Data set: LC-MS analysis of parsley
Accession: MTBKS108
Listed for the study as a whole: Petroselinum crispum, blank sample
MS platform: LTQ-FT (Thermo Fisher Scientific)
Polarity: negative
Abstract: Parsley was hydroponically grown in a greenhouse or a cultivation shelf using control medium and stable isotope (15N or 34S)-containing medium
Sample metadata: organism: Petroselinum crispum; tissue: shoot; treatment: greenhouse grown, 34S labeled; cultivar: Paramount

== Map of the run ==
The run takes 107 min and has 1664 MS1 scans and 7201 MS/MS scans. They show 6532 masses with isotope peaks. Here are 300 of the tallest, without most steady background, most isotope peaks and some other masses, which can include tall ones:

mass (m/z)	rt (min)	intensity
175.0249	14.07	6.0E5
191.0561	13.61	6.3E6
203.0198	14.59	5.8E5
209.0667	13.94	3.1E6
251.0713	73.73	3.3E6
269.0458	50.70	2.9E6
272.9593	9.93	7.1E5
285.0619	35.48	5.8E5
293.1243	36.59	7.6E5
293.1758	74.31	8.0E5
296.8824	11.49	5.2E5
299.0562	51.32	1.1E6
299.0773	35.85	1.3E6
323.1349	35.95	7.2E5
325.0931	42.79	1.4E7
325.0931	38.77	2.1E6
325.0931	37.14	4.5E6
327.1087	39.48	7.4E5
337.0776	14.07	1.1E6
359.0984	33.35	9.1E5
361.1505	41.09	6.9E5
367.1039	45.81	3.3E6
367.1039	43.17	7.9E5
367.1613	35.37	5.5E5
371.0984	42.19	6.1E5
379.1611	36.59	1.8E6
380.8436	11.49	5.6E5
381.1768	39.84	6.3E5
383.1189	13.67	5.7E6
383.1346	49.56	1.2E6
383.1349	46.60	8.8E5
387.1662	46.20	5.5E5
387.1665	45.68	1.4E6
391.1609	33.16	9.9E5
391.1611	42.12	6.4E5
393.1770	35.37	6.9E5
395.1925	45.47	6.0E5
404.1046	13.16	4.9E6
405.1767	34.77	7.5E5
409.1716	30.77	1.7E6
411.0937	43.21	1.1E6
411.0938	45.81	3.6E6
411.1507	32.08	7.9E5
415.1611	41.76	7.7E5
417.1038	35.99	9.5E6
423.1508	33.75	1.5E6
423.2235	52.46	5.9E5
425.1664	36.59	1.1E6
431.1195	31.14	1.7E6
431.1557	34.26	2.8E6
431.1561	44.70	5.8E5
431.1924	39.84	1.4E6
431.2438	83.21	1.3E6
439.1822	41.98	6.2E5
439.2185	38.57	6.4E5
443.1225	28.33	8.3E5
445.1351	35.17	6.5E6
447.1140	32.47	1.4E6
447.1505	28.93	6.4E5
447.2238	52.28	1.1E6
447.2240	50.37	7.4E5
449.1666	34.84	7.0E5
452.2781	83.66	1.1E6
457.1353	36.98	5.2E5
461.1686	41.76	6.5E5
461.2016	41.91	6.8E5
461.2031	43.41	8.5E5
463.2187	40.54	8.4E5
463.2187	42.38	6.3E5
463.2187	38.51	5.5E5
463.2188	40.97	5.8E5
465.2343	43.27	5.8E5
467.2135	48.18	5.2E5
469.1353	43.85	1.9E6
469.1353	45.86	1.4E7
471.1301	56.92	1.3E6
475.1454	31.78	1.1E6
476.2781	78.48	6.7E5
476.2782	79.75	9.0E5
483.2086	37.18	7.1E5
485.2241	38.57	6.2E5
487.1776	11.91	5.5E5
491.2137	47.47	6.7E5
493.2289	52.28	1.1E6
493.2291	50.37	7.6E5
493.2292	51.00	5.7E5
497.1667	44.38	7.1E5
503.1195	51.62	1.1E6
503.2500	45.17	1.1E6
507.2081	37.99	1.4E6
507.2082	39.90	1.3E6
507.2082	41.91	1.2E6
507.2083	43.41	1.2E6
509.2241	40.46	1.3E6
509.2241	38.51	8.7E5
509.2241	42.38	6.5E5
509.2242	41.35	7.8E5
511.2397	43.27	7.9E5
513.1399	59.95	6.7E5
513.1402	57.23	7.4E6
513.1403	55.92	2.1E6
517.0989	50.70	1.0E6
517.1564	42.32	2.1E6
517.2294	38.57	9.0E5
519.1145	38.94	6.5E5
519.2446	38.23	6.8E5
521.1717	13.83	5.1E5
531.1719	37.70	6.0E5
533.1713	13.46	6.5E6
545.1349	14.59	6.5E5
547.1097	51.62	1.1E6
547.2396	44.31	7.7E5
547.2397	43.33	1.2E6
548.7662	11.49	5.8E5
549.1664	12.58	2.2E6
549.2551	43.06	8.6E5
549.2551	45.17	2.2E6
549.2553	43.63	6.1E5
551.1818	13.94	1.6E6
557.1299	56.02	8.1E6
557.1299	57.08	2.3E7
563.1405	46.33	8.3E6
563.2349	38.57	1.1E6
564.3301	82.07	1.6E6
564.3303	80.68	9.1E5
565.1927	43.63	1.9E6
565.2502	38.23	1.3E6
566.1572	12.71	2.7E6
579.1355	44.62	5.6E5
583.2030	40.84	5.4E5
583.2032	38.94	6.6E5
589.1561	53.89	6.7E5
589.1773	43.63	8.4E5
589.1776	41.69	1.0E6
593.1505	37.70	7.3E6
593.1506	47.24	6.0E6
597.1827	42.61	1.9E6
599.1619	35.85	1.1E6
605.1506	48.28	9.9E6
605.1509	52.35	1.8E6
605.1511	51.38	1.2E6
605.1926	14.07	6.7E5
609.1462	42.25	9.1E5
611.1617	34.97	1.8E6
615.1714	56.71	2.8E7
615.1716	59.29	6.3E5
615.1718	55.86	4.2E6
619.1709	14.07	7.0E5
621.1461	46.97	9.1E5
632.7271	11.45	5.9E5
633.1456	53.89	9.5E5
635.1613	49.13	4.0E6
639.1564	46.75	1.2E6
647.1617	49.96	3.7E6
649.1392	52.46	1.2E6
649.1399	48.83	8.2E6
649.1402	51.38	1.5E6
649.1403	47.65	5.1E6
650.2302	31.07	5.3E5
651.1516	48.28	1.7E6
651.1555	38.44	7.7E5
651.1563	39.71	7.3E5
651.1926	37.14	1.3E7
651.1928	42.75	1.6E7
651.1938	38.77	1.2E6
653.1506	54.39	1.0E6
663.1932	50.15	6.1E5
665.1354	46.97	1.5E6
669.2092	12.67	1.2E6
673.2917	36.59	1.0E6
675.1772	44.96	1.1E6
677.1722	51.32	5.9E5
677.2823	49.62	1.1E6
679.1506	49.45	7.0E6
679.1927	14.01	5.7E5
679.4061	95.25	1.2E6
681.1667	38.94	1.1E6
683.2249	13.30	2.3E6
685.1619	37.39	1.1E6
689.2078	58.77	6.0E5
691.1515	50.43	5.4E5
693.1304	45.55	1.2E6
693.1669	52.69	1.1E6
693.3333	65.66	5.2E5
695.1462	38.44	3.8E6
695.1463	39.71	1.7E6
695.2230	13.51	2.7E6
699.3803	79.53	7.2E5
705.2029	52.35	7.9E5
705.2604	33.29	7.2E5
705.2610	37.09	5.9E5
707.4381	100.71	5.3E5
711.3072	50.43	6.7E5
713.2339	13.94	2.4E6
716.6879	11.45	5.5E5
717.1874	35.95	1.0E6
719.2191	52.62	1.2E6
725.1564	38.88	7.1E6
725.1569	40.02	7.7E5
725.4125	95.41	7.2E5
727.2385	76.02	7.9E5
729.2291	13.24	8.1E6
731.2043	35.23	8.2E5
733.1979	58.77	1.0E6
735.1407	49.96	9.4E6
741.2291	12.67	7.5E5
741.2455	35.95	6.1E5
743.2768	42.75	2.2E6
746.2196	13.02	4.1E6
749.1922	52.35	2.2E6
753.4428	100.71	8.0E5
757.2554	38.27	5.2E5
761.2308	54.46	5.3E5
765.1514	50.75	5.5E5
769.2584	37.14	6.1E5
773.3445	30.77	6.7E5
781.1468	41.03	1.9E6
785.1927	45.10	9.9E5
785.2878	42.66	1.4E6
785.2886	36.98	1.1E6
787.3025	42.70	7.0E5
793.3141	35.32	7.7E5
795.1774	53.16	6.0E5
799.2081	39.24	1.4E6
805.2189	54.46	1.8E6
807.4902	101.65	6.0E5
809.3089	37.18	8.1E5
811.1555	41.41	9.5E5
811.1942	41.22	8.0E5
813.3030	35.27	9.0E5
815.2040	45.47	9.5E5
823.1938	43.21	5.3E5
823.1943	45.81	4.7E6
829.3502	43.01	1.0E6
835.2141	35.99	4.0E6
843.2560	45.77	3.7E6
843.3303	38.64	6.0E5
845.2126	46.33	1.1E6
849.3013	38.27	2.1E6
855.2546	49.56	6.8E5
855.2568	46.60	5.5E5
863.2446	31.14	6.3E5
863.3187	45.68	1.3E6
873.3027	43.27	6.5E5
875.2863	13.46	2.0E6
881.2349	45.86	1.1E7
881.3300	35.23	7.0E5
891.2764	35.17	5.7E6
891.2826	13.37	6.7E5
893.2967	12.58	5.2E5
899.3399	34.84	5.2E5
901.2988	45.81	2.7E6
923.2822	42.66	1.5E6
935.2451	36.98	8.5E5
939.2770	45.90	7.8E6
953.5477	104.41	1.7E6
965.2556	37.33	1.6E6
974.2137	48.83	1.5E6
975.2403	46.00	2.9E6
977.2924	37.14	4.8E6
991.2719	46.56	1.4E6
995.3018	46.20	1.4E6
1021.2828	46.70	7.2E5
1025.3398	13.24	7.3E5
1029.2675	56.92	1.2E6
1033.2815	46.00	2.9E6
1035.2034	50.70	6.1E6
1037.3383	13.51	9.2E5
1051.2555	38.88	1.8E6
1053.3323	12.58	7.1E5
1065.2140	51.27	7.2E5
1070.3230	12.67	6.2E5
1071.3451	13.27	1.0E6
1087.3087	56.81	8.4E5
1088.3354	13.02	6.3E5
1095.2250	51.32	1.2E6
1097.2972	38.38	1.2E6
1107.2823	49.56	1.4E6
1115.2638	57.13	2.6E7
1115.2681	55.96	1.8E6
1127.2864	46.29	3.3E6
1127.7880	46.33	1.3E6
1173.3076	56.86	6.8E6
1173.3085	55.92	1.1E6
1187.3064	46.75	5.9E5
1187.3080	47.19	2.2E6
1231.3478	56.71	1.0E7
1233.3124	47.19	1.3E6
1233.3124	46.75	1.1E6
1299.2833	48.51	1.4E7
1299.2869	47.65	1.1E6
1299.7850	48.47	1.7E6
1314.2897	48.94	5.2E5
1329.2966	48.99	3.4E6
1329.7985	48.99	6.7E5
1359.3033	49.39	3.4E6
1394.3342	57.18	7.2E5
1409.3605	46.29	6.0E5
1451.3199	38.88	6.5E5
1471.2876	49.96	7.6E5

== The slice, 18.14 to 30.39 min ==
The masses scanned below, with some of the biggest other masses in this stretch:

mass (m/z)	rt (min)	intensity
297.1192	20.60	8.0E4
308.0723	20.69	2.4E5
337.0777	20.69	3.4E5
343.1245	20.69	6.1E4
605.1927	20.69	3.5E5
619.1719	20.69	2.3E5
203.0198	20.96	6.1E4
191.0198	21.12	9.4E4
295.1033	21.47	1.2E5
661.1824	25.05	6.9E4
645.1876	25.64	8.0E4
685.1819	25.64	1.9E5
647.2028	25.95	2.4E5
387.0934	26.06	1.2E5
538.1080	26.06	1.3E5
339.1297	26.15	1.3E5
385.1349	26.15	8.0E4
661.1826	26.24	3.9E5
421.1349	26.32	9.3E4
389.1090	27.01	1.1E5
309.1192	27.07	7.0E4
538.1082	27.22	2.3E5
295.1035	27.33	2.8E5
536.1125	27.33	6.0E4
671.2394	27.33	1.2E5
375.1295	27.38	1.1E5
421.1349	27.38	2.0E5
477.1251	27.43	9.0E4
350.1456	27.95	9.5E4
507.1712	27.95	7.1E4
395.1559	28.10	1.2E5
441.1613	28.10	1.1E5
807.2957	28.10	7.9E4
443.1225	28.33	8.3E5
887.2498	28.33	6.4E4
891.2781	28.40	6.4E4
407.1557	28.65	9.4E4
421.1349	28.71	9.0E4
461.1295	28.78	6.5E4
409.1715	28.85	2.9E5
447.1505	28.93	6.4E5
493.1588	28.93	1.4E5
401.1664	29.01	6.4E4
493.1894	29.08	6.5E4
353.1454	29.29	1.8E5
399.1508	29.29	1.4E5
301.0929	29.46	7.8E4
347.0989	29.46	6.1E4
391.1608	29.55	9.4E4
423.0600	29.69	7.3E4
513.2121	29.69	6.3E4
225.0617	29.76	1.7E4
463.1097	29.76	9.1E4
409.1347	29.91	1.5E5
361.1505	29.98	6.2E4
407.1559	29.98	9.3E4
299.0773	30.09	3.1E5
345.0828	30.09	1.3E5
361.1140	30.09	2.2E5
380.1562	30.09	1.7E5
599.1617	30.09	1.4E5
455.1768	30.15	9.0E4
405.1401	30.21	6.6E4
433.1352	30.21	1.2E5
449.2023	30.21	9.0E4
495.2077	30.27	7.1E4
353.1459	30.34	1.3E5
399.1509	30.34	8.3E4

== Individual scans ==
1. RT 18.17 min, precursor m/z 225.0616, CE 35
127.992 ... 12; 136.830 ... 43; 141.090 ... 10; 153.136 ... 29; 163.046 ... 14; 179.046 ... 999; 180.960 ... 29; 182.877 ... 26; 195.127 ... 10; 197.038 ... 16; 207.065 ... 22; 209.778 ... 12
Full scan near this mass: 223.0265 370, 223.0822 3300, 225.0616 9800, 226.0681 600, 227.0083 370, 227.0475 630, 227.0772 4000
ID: Tentative composition C7H13O8-. This ion alone may not settle the call. Some main peaks are unassigned, so the spectrum may be mixed.

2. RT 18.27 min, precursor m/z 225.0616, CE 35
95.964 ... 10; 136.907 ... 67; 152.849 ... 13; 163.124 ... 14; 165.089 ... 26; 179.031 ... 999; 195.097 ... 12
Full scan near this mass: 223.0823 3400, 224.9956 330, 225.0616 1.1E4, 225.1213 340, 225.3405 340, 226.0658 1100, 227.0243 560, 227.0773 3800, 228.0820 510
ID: Tentative composition C7H13O8-. This ion alone may not settle the call. Some main peaks are unassigned, so the spectrum may be mixed.

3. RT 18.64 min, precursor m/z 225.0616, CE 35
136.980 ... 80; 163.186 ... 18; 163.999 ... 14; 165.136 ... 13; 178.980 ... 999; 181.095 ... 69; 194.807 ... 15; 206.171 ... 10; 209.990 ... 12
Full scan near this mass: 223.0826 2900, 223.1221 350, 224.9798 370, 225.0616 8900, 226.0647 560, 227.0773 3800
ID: Tentative composition C7H13O8-. Some main peaks are unassigned, so the spectrum may be mixed.

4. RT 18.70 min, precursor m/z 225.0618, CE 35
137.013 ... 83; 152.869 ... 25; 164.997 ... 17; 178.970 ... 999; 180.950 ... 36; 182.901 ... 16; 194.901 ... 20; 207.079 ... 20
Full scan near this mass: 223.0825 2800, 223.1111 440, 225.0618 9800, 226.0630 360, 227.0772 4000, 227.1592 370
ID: Tentative composition C7H13O8-. This scan alone may not settle the call. Some main peaks are unassigned, so the spectrum may be mixed.

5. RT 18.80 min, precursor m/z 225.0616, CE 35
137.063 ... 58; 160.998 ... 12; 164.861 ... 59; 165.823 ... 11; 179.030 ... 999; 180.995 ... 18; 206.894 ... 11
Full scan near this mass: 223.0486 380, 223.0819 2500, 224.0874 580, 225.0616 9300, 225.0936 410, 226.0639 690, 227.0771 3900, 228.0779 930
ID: Tentative composition C7H13O8-. Some main peaks are unassigned, so the spectrum may be mixed.

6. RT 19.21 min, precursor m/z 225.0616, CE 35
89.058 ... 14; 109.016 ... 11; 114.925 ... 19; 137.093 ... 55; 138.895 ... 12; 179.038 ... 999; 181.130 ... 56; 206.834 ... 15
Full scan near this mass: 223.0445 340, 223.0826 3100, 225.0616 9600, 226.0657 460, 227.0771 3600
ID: Tentative composition C7H13O8-. This ion alone may not settle the call. Some main peaks are unassigned, so the spectrum may be mixed.

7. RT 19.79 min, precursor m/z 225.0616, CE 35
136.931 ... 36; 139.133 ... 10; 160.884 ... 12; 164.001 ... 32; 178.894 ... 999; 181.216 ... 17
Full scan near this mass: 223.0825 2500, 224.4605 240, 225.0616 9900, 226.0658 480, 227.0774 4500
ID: Tentative composition C7H13O8-. Some main peaks are unassigned, so the spectrum may be mixed.

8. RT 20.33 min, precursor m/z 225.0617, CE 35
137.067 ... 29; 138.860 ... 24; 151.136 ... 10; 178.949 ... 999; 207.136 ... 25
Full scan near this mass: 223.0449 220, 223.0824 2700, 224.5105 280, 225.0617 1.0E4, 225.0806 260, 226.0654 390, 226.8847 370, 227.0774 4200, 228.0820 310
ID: Tentative composition C7H13O8-. This scan alone may not settle the call. Some main peaks are unassigned, so the spectrum may be mixed.

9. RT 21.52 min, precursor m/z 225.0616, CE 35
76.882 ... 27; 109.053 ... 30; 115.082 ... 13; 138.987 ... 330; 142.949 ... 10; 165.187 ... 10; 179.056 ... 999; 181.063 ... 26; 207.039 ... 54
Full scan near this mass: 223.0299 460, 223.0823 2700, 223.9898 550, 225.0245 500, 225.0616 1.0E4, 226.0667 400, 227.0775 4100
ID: The ion is C7H13O8-.
Fragment ions:
  179.056: C6H11O6- (loss of CH2O2)

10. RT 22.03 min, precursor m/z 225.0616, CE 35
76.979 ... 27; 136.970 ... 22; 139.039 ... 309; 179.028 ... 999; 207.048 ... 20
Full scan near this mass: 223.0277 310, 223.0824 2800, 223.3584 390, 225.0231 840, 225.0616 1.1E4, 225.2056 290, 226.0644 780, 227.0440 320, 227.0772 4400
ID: Tentative composition C7H13O8-. Some main peaks are unassigned, so the spectrum may be mixed.

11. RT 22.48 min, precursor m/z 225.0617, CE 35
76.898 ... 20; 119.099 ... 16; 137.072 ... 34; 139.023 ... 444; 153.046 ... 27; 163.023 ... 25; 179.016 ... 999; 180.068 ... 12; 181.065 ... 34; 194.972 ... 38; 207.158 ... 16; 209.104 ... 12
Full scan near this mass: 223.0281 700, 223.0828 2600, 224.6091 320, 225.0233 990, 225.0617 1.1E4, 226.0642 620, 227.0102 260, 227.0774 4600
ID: Tentative composition C7H13O8-. This ion alone may not settle the call. Some main peaks are unassigned, so the spectrum may be mixed.

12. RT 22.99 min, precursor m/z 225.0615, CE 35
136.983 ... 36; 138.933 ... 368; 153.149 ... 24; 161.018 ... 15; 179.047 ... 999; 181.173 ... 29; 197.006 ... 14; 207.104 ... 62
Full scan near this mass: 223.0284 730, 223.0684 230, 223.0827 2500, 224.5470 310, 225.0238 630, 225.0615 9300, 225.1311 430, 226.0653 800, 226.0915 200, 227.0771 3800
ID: Tentative composition C7H13O8-. This scan alone may not settle the call. Some main peaks are unassigned, so the spectrum may be mixed.

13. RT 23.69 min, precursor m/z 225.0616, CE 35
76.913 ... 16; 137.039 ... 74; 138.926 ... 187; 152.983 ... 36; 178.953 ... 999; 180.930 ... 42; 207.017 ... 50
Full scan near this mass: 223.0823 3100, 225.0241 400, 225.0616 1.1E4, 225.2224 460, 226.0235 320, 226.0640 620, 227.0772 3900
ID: Tentative composition C7H13O8-. Some main peaks are unassigned, so the spectrum may be mixed.

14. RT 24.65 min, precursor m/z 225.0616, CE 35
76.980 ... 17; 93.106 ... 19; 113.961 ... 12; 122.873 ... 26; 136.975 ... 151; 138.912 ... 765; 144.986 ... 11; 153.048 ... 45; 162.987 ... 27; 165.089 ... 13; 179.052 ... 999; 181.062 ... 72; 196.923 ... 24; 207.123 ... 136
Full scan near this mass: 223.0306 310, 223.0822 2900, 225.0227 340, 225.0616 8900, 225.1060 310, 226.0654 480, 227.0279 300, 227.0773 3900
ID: Tentative composition C7H13O8-. Some main peaks are unassigned, so the spectrum may be mixed.

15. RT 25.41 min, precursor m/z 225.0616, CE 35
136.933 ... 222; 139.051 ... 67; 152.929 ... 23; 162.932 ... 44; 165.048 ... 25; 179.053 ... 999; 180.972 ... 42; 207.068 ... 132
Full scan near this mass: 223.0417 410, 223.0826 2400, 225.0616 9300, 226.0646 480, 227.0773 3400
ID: Tentative composition C7H13O8-. This scan alone may not settle the call.

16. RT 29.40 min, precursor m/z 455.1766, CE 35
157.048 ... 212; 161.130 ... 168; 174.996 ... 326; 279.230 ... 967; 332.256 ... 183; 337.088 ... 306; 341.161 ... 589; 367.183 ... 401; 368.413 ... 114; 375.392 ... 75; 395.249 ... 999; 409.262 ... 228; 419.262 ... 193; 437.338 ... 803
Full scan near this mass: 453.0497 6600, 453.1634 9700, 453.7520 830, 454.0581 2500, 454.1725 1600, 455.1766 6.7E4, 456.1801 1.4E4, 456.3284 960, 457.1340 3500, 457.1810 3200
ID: Tentative composition C18H31O13-. This ion alone may not settle the call. Some main peaks are unassigned, so the spectrum may be mixed.

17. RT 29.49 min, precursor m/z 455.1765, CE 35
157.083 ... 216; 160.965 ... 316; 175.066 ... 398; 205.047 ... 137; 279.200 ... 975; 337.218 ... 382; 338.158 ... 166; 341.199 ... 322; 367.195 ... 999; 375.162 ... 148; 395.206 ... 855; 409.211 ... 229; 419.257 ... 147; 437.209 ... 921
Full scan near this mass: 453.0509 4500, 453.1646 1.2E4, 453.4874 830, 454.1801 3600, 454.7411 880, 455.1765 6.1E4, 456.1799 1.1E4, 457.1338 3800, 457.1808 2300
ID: Tentative composition C18H31O13-. This ion alone may not settle the call. Some main peaks are unassigned, so the spectrum may be mixed.

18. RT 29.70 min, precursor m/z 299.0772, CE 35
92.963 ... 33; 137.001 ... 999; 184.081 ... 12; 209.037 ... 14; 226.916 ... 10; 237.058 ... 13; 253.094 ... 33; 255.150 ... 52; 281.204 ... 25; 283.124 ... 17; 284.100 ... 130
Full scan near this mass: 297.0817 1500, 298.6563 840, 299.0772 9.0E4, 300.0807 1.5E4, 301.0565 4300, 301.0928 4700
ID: Tentative composition C13H15O8-. This scan alone may not settle the call. Some main peaks are unassigned, so the spectrum may be mixed.

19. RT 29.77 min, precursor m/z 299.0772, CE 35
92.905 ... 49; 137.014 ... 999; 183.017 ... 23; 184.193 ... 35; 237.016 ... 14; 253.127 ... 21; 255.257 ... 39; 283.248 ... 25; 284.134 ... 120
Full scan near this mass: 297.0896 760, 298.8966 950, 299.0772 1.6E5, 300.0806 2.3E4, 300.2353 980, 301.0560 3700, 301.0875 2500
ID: Tentative composition C13H15O8-. This scan alone may not settle the call. Some main peaks are unassigned, so the spectrum may be mixed.

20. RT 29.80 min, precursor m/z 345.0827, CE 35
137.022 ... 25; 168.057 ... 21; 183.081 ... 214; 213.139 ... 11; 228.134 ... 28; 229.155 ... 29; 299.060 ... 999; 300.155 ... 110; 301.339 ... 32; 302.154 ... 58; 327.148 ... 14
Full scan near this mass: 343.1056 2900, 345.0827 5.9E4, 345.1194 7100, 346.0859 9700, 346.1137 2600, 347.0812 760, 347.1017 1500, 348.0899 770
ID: Appears at about the same time as scan 18, and the two masses fit one molecule, C13H16O8, as [M-H]- there and [M+HCOO]- here. So this ion is probably C14H17O10-.

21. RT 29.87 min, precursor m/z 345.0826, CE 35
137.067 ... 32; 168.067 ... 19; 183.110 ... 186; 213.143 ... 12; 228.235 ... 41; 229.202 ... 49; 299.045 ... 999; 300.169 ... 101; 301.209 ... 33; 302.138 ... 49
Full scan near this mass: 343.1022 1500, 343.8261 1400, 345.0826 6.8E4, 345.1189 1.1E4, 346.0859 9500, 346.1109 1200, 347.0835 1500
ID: Comes out with scan 18, and together they fit one molecule, C13H16O8, as [M-H]- there and [M+HCOO]- here. That would make the ion C14H17O10-.

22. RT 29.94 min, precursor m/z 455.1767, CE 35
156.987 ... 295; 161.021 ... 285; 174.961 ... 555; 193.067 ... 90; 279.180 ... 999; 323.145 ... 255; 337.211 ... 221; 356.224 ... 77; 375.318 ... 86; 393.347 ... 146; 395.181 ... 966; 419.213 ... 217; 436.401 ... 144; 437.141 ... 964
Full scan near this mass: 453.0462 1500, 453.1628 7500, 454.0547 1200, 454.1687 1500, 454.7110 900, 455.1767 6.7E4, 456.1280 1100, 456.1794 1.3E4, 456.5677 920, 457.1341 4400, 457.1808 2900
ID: Tentative composition C18H31O13-. This scan alone may not settle the call. Some main peaks are unassigned, so the spectrum may be mixed.

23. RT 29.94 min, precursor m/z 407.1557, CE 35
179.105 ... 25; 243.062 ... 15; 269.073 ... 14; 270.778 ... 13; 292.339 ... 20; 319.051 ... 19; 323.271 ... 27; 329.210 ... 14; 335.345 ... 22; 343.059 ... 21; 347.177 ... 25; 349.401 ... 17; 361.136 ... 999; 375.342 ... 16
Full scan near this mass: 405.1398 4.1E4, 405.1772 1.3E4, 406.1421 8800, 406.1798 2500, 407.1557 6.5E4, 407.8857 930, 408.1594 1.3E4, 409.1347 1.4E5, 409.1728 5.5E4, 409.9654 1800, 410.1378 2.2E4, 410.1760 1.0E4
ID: Tentative composition C17H27O11-. This scan alone may not settle the call. Some main peaks are unassigned, so the spectrum may be mixed.

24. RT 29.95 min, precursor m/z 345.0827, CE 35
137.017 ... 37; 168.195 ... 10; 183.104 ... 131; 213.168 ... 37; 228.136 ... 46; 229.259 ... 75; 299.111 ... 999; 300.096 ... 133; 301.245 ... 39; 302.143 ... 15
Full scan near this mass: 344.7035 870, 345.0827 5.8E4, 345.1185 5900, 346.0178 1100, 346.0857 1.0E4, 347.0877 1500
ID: This mass peaks at the same time as that of scan 18, and the two masses fit one molecule, C13H16O8, as [M-H]- there and [M+HCOO]- here. That would make the ion C14H17O10-.

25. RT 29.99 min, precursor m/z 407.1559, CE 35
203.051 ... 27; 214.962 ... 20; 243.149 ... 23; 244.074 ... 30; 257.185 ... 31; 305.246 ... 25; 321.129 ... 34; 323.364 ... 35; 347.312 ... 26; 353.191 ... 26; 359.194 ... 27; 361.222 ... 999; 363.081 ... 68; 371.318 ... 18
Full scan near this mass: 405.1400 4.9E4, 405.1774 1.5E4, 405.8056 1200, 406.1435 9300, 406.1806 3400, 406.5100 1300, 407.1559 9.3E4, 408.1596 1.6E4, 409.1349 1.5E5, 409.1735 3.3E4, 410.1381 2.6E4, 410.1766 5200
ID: Tentative composition C17H27O11-. This scan alone may not settle the call. Some main peaks are unassigned, so the spectrum may be mixed.

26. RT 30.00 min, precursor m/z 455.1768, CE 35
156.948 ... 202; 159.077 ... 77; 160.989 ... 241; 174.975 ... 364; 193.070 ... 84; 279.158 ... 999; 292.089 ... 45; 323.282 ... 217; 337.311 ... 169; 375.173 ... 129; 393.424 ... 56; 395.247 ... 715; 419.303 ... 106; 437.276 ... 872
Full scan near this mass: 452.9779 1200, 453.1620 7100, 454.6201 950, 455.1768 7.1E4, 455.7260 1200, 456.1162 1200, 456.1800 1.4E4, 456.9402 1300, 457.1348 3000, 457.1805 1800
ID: Tentative composition C18H31O13-. This ion alone may not settle the call. Some main peaks are unassigned, so the spectrum may be mixed.

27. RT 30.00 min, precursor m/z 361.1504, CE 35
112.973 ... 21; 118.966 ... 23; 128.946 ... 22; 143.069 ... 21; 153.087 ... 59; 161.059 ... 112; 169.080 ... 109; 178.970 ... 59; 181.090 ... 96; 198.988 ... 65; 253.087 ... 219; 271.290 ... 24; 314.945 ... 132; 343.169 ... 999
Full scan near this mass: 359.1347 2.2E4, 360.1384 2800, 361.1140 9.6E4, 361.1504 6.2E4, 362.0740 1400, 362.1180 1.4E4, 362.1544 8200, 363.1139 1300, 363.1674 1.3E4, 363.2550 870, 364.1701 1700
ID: Tentative composition C16H25O9-. This ion alone may not settle the call. Some main peaks are unassigned, so the spectrum may be mixed. The spectrum may be mixed.

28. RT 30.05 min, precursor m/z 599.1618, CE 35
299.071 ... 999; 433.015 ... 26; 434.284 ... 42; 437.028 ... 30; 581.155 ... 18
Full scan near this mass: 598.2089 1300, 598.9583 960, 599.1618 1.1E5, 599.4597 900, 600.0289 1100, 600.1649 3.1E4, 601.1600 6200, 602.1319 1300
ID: This mass peaks at the same time as that of scan 18, and together they fit one molecule, C13H16O8, as [M-H]- there and [2M-H]- here. The ion is then C26H31O16-.
Fragment ions:
  299.071: C20H11O3-

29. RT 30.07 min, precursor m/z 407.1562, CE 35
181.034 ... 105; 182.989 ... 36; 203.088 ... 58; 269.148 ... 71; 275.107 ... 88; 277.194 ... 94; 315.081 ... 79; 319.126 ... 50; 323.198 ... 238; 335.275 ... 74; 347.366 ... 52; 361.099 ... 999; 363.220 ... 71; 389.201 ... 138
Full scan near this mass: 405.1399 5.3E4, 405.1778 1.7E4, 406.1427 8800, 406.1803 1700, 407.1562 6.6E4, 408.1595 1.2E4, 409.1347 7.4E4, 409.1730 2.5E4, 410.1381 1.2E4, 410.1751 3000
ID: Tentative composition C17H27O11-. This scan alone may not settle the call. Some main peaks are unassigned, so the spectrum may be mixed.

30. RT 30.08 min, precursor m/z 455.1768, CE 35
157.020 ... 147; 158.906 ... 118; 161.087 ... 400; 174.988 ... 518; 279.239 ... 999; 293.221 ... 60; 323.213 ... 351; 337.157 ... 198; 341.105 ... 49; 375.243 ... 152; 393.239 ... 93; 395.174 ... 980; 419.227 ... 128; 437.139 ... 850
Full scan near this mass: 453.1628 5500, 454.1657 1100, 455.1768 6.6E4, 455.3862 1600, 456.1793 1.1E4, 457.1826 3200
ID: Tentative composition C18H31O13-. This ion alone may not settle the call. Some main peaks are unassigned, so the spectrum may be mixed.

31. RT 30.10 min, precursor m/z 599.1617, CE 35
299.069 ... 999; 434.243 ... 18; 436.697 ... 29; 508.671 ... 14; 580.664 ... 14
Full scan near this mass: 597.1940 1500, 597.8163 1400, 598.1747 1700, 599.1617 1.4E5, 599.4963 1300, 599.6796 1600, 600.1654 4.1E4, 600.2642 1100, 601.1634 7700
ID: This mass peaks at the same time as that of scan 18, and the two masses fit one molecule, C13H16O8, as [M-H]- there and [2M-H]- here. So this ion is probably C26H31O16-.

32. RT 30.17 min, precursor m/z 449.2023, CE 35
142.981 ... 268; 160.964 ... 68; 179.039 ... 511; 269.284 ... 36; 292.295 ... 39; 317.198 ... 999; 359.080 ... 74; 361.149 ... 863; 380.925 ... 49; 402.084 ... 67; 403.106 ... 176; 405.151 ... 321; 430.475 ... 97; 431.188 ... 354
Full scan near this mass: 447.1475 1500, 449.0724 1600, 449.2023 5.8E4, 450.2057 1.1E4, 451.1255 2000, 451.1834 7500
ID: Tentative composition C20H33O11-.

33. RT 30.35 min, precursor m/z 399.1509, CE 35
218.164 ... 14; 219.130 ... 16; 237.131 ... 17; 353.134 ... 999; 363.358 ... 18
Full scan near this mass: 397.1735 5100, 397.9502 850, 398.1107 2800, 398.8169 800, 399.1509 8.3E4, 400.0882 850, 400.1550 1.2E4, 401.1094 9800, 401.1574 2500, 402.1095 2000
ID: The ion is C15H27O12-. This scan alone may not settle the call. Some main peaks are unassigned, so the spectrum may be mixed.

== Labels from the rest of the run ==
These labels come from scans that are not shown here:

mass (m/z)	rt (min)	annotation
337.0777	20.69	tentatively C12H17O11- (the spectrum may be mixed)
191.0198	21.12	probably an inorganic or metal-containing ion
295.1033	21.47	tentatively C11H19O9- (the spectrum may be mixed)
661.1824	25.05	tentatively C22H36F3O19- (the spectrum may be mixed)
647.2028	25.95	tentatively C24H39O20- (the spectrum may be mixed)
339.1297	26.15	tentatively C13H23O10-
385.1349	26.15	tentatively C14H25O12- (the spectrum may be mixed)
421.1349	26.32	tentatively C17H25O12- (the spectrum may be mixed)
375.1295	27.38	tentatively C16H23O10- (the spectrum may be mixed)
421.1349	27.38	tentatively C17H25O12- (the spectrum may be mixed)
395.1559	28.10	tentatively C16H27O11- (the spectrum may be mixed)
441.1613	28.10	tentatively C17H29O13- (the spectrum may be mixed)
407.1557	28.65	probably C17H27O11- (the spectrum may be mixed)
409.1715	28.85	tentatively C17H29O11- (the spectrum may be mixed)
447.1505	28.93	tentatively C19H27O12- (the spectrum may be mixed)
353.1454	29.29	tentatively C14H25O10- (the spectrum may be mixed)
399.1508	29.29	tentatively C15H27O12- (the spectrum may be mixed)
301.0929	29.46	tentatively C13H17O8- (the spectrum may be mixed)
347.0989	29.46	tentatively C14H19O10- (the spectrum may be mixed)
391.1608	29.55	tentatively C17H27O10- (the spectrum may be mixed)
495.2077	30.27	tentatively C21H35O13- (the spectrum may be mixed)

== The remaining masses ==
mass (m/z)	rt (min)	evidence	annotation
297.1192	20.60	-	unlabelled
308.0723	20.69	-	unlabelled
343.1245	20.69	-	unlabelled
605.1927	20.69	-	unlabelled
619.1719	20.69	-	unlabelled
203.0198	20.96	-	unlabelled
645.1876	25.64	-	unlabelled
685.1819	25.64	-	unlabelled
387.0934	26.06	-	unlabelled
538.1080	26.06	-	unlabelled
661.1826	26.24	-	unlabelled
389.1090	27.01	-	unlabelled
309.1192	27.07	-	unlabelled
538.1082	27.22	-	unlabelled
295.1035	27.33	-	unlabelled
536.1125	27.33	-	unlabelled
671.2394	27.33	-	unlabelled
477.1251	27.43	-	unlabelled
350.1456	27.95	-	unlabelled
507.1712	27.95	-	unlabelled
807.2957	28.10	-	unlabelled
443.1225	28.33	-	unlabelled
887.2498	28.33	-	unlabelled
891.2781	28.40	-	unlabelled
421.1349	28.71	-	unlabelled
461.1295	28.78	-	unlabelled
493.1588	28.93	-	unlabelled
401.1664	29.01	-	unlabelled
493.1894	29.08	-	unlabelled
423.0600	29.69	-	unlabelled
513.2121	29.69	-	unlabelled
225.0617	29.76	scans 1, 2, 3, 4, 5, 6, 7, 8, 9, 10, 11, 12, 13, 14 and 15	tentatively C7H13O8- (the spectrum may be mixed)
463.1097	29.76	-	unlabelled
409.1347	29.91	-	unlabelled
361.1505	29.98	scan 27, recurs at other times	tentatively C16H25O9- (the spectrum may be mixed) (perhaps background, or a peak's tail)
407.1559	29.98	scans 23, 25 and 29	tentatively C17H27O11- (the spectrum may be mixed)
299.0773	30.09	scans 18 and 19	tentatively C13H15O8- (the spectrum may be mixed), which with 345.0828 and 599.1617 fits [M-H]- of C13H16O8
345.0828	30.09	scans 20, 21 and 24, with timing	probably [M+HCOO]- of the molecule that gives 299.0773 (tentatively C13H16O8)
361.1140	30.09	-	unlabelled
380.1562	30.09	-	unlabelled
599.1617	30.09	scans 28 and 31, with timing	probably [2M-H]- of the molecule that gives 299.0773 (tentatively C13H16O8)
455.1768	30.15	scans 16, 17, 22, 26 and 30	tentatively C18H31O13- (the spectrum may be mixed)
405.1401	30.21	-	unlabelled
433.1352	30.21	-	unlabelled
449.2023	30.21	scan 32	tentatively C20H33O11-
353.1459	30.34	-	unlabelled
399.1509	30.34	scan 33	probably C15H27O12- (the spectrum may be mixed)

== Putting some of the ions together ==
- At 30.09 min, 3 masses probably come from one molecule, C13H16O8: 299.0773 [M-H]-, 345.0828 [M+HCOO]- and 599.1617 [2M-H]-.